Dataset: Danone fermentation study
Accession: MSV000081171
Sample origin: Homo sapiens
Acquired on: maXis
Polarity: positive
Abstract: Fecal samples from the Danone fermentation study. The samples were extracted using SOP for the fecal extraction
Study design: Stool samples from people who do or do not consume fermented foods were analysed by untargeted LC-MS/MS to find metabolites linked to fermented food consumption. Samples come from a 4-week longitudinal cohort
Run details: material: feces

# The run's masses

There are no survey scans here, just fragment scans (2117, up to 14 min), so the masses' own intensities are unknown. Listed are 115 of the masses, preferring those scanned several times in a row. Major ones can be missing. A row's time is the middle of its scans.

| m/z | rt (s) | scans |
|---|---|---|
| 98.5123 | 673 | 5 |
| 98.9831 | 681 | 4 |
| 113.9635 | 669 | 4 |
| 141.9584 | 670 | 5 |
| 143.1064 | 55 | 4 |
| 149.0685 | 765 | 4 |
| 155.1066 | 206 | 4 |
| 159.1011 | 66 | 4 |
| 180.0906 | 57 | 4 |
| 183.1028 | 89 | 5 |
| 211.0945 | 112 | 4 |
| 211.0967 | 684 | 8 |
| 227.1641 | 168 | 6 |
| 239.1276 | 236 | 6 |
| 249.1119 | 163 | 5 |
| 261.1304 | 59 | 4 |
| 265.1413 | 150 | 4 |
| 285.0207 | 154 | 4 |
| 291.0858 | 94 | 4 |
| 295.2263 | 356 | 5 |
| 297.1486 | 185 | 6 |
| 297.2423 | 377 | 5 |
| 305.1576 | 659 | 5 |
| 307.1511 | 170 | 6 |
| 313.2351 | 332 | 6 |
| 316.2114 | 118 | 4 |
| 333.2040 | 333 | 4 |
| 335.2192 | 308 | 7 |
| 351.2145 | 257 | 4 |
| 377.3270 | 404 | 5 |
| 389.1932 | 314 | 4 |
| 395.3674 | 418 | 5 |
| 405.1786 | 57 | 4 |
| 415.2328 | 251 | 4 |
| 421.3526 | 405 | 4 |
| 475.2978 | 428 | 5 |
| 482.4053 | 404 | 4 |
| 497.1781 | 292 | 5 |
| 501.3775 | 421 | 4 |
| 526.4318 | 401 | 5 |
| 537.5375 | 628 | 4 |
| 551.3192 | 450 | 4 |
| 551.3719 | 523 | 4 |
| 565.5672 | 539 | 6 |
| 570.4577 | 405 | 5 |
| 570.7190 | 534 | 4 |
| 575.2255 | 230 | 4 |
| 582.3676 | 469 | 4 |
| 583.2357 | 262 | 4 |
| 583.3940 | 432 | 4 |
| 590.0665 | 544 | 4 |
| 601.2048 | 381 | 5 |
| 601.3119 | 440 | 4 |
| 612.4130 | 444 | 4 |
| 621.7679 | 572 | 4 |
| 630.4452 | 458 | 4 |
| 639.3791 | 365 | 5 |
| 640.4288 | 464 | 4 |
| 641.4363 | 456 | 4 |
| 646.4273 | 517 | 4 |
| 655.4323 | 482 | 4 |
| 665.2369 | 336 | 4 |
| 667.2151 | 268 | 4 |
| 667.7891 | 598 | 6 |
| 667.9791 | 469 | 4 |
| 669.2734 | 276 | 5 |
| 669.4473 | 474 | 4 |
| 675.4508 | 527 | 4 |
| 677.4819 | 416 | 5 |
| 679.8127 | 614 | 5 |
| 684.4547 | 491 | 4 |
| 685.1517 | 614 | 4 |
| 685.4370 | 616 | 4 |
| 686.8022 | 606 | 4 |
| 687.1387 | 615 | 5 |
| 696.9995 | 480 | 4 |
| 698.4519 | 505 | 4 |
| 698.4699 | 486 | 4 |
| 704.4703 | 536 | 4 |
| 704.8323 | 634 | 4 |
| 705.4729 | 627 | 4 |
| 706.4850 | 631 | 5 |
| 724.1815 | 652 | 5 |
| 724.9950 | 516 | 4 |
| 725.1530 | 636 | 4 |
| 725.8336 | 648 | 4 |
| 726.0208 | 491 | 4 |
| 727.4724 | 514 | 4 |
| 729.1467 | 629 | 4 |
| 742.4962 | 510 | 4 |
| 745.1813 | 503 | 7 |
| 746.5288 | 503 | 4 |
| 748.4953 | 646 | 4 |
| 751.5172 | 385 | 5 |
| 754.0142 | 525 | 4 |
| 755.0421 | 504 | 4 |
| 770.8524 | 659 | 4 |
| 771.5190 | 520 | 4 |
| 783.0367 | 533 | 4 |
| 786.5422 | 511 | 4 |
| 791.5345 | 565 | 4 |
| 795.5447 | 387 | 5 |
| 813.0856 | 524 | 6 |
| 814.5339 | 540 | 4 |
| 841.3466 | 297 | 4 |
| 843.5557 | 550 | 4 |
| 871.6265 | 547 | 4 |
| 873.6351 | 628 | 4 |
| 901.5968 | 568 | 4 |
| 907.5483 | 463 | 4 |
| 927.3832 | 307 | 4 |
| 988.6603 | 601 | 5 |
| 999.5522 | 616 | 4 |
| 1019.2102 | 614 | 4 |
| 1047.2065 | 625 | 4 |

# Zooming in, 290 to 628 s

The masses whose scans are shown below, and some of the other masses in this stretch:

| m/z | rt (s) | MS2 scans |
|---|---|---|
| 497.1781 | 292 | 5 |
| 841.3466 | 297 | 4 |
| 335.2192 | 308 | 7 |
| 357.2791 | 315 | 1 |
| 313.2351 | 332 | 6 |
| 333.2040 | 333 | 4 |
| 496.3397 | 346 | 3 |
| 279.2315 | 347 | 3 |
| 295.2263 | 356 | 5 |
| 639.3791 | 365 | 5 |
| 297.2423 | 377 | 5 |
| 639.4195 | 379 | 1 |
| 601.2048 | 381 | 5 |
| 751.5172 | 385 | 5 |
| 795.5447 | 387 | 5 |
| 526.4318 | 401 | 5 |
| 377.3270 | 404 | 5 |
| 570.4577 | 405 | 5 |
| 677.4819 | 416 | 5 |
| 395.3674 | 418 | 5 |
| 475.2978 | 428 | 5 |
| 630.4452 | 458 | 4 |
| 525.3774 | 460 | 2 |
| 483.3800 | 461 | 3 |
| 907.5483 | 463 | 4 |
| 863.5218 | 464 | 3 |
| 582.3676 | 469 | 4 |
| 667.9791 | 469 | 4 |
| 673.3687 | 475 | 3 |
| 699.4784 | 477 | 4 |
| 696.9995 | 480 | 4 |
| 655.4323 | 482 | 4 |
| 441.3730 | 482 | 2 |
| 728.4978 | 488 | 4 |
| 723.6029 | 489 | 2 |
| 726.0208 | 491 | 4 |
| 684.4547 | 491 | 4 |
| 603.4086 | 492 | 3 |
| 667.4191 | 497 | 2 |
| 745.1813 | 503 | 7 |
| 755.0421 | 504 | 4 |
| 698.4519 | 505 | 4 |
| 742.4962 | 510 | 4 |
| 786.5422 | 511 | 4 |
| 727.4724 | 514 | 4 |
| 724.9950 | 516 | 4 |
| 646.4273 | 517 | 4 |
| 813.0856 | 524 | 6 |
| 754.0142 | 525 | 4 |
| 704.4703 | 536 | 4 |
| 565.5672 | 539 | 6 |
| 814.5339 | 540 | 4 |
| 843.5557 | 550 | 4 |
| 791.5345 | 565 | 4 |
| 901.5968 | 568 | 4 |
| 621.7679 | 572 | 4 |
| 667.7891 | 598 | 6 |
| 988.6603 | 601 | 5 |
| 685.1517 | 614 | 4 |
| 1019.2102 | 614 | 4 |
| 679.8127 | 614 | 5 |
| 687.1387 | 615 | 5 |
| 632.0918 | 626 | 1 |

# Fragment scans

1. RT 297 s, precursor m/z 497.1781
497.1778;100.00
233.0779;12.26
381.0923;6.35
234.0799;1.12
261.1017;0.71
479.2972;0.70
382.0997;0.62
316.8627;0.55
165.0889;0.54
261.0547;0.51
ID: Likely formula C25H30O9 ([M+Na]+, ion C25H30NaO9+). Likely class: Benzene and substituted derivatives.
Peak formulas, by exact mass:
- 165.0889 = C8H14NaO2+
- 233.0779 = C11H14NaO4+
- 261.0547 = C17H9O3+
- 381.0923 = C19H18NaO7+ loss of C6H12O2
- 497.1778 = C25H30NaO9+ (precursor)

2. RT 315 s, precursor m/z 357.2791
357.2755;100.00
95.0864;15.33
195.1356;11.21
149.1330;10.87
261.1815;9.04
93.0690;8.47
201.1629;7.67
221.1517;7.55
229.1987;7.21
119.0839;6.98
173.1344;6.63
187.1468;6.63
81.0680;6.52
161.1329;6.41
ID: Low-mass fragments fit 161.1329 C12H17+, 149.1330 C11H17+, 93.0690 C7H9+.

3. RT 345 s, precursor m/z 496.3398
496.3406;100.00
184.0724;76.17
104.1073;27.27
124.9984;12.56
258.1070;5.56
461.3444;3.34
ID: LPC 16:0, C24H50NO7P, [M+H]+; lysophosphatidylcholine by its class-specific fragments.
Peak formulas, by exact mass:
- 104.1073 = C5H14NO+
- 184.0724 = C5H15NO4P+

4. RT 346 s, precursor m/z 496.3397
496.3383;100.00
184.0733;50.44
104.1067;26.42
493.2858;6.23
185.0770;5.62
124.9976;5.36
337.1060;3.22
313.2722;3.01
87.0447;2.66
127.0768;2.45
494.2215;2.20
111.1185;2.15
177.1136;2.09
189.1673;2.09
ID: LPC 16:0, C24H50NO7P, [M+H]+; lysophosphatidylcholine by its class-specific fragments.
Peak formulas, by exact mass:
- 87.0447 = C4H7O2+
- 104.1067 = C5H14NO+
- 184.0733 = C5H15NO4P+
- 313.2722 = C19H37O3+ loss of C5H14NO4P
- 496.3383 = C24H51NO7P+ (precursor)

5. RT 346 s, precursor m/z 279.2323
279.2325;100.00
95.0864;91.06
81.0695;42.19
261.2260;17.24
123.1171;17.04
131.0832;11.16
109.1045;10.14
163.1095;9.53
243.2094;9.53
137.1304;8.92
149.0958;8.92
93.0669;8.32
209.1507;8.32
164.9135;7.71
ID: Composition C18H31O2+; not identified further.
Peak formulas, by exact mass:
- 81.0695 = C6H9+ loss of C12H22O2
- 95.0864 = C7H11+ loss of C11H20O2
- 123.1171 = C9H15+ loss of C9H16O2
- 149.0958 = C10H13O+ loss of C8H18O
- 243.2094 = C18H27+ loss of 2 H2O
- 279.2325 = C18H31O2+ (precursor)

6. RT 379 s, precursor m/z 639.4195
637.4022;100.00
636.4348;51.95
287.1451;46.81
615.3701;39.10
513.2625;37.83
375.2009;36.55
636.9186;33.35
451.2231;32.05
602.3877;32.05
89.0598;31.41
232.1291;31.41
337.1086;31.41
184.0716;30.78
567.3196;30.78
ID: Low-mass fragments fit 89.0598 C4H9O2+. Commonly read as 89.0598 (polyethylene glycol unit), though other structures fit.

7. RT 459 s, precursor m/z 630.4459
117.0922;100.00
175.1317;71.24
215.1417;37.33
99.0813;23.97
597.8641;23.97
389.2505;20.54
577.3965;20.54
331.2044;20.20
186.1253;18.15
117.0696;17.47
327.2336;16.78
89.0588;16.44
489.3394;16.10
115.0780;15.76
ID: Low-mass fragments fit 117.0696 C9H9+, 89.0588 C4H9O2+. Commonly read as 89.0588 (polyethylene glycol unit), though other structures fit.

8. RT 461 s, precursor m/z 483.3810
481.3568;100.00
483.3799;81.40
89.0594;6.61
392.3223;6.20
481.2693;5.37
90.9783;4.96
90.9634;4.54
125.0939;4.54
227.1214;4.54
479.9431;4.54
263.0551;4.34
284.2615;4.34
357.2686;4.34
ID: Composition C30H52NaO3+; not identified further. A better scan would help confirm this.

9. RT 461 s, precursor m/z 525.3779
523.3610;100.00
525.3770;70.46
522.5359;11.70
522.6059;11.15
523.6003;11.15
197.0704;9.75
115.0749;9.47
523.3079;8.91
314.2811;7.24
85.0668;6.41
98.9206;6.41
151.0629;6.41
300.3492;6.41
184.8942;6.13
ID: Composition C28H54NaO7+; not identified further. A better scan would help confirm this.

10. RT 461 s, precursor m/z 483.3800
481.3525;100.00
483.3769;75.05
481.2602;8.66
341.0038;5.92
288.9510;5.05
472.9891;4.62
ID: Tentative composition C30H52NaO3+. A better scan would help confirm this. Some main peaks are unassigned, so the spectrum may be mixed.

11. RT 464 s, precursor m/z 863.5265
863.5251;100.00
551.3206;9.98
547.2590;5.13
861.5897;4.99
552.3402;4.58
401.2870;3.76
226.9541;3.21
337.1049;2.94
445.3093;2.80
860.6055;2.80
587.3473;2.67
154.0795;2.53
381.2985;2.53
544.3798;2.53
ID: No confident match or formula.

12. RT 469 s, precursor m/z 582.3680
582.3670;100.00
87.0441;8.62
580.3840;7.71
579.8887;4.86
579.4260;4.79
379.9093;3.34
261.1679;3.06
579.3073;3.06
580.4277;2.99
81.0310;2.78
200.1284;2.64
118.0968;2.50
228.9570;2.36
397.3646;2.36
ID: Low-mass fragments fit 118.0968 C4H12N3O+, 87.0441 C4H7O2+.

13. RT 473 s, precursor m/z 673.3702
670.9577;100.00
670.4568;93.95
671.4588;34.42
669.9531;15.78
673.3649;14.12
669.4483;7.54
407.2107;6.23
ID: Tentative composition C39H54NaO8+. This ion alone may not settle the call. Some main peaks are unassigned, so the spectrum may be mixed.

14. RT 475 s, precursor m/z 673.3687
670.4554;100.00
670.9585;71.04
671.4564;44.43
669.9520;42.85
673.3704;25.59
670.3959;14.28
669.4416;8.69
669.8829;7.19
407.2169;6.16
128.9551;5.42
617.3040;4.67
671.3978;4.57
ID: Tentative composition C39H54NaO8+. This ion alone may not settle the call. Some main peaks are unassigned, so the spectrum may be mixed.

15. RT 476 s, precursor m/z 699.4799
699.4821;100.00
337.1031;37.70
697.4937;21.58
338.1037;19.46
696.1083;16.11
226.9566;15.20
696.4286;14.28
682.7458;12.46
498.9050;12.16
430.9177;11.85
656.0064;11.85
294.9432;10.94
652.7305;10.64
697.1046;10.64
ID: Tentative composition C40H68NaO8+.

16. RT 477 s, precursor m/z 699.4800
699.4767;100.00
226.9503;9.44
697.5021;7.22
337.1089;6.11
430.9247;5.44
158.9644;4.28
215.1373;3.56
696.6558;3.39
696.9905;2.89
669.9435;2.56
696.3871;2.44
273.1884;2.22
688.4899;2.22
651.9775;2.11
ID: Tentative composition C40H68NaO8+. This ion alone may not settle the call.

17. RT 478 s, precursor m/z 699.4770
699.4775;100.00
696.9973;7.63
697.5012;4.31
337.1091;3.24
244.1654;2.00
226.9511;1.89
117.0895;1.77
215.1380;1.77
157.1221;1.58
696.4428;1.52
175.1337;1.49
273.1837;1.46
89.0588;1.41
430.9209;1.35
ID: Tentative composition C40H68NaO8+. This ion alone may not settle the call.

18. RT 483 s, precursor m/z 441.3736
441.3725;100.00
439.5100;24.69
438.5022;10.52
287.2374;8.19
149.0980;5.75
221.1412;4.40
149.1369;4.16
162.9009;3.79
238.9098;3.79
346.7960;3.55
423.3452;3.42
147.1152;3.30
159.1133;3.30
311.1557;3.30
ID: Tentative composition C30H49O2+. A better scan would help confirm this.

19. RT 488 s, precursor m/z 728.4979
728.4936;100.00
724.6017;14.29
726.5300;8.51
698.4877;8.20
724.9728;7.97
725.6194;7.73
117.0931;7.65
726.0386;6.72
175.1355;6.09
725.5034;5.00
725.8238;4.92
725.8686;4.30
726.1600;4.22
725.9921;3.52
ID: Losses from the precursor: CH2O to 698.4877.

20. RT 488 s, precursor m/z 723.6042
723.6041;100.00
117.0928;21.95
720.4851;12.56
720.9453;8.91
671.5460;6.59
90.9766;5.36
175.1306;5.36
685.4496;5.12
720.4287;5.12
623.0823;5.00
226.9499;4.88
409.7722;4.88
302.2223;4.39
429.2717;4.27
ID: Tentative composition C44H80N2NaO4+. This ion alone may not settle the call.

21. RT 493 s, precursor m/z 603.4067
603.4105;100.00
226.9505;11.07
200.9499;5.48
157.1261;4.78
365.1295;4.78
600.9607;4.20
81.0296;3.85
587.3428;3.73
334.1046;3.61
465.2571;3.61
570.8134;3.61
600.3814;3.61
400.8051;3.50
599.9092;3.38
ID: No confident match or formula.

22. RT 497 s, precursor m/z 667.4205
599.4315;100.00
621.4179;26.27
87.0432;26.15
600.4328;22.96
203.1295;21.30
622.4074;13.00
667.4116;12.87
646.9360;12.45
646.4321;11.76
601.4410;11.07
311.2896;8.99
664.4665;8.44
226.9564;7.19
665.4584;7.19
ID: Tentative composition C38H60NaO8+. A better scan would help confirm this.
Peak formulas, by exact mass:
- 87.0432 = C4H7O2+
- 599.4315 = C37H59O6+ loss of CHNaO2
- 667.4116 = C38H60NaO8+ (precursor)

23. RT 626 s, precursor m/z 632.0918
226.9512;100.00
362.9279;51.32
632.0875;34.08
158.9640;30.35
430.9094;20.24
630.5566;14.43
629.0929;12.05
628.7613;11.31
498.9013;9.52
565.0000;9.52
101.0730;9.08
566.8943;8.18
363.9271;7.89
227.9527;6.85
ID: Reads as inorganic or metal-containing ion.

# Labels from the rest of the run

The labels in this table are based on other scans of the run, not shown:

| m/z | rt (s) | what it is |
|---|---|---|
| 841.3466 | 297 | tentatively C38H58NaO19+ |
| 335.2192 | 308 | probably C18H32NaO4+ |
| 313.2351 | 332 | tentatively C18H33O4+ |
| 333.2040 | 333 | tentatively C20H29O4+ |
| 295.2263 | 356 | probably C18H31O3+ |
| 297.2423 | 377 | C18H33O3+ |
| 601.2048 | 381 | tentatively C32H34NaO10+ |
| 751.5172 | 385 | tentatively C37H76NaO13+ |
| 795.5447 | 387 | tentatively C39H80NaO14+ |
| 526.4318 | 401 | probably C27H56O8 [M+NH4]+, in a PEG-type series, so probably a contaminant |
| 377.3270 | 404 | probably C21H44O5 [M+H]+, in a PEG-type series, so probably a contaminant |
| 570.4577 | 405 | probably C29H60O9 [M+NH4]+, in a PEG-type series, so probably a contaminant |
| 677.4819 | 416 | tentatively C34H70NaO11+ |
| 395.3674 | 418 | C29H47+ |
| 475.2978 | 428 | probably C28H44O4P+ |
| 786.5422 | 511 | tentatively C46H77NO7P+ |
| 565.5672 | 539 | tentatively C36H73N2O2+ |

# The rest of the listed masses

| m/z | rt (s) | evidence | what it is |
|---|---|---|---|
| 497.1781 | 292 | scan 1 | probably C25H30O9 [M+Na]+ |
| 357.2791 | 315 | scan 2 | unknown |
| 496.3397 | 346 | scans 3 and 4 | LPC 16:0, C24H50NO7P [M+H]+ |
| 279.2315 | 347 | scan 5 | C18H31O2+ |
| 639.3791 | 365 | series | probably an ethoxylated polymer, one of a series 44.026 Da apart in neutral mass |
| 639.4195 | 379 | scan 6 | unknown |
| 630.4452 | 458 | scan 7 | unknown |
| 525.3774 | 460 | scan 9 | probably C28H54NaO7+ |
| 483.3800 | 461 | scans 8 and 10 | probably C30H52NaO3+ |
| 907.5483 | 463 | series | probably an ethoxylated polymer, one of a series 44.026 Da apart in neutral mass |
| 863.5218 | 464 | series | probably an ethoxylated polymer, one of a series 44.026 Da apart in neutral mass |
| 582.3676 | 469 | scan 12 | unknown |
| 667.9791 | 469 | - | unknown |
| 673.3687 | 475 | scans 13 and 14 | tentatively C39H54NaO8+ (the spectrum may be mixed) |
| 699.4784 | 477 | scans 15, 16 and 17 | tentatively C40H68NaO8+ |
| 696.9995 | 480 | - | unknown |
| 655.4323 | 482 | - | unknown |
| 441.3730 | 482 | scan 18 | tentatively C30H49O2+ |
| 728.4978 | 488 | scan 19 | unknown |
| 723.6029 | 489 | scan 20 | tentatively C44H80N2NaO4+ |
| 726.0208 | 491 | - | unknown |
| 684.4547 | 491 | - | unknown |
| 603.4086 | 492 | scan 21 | unknown |
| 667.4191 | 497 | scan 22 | tentatively C38H60NaO8+ |
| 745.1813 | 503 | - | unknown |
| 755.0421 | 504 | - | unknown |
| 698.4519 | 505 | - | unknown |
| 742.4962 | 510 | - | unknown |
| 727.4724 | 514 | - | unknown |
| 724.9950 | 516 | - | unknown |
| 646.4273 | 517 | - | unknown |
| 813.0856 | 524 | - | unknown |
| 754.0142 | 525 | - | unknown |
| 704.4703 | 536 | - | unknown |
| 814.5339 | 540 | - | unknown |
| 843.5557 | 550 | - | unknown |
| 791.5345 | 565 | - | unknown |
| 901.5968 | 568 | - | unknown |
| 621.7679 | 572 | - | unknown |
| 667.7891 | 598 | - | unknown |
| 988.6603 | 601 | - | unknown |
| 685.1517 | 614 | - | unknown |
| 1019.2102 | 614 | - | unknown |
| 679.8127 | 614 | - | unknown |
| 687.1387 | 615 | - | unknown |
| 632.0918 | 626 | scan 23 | probably an inorganic or metal-containing ion |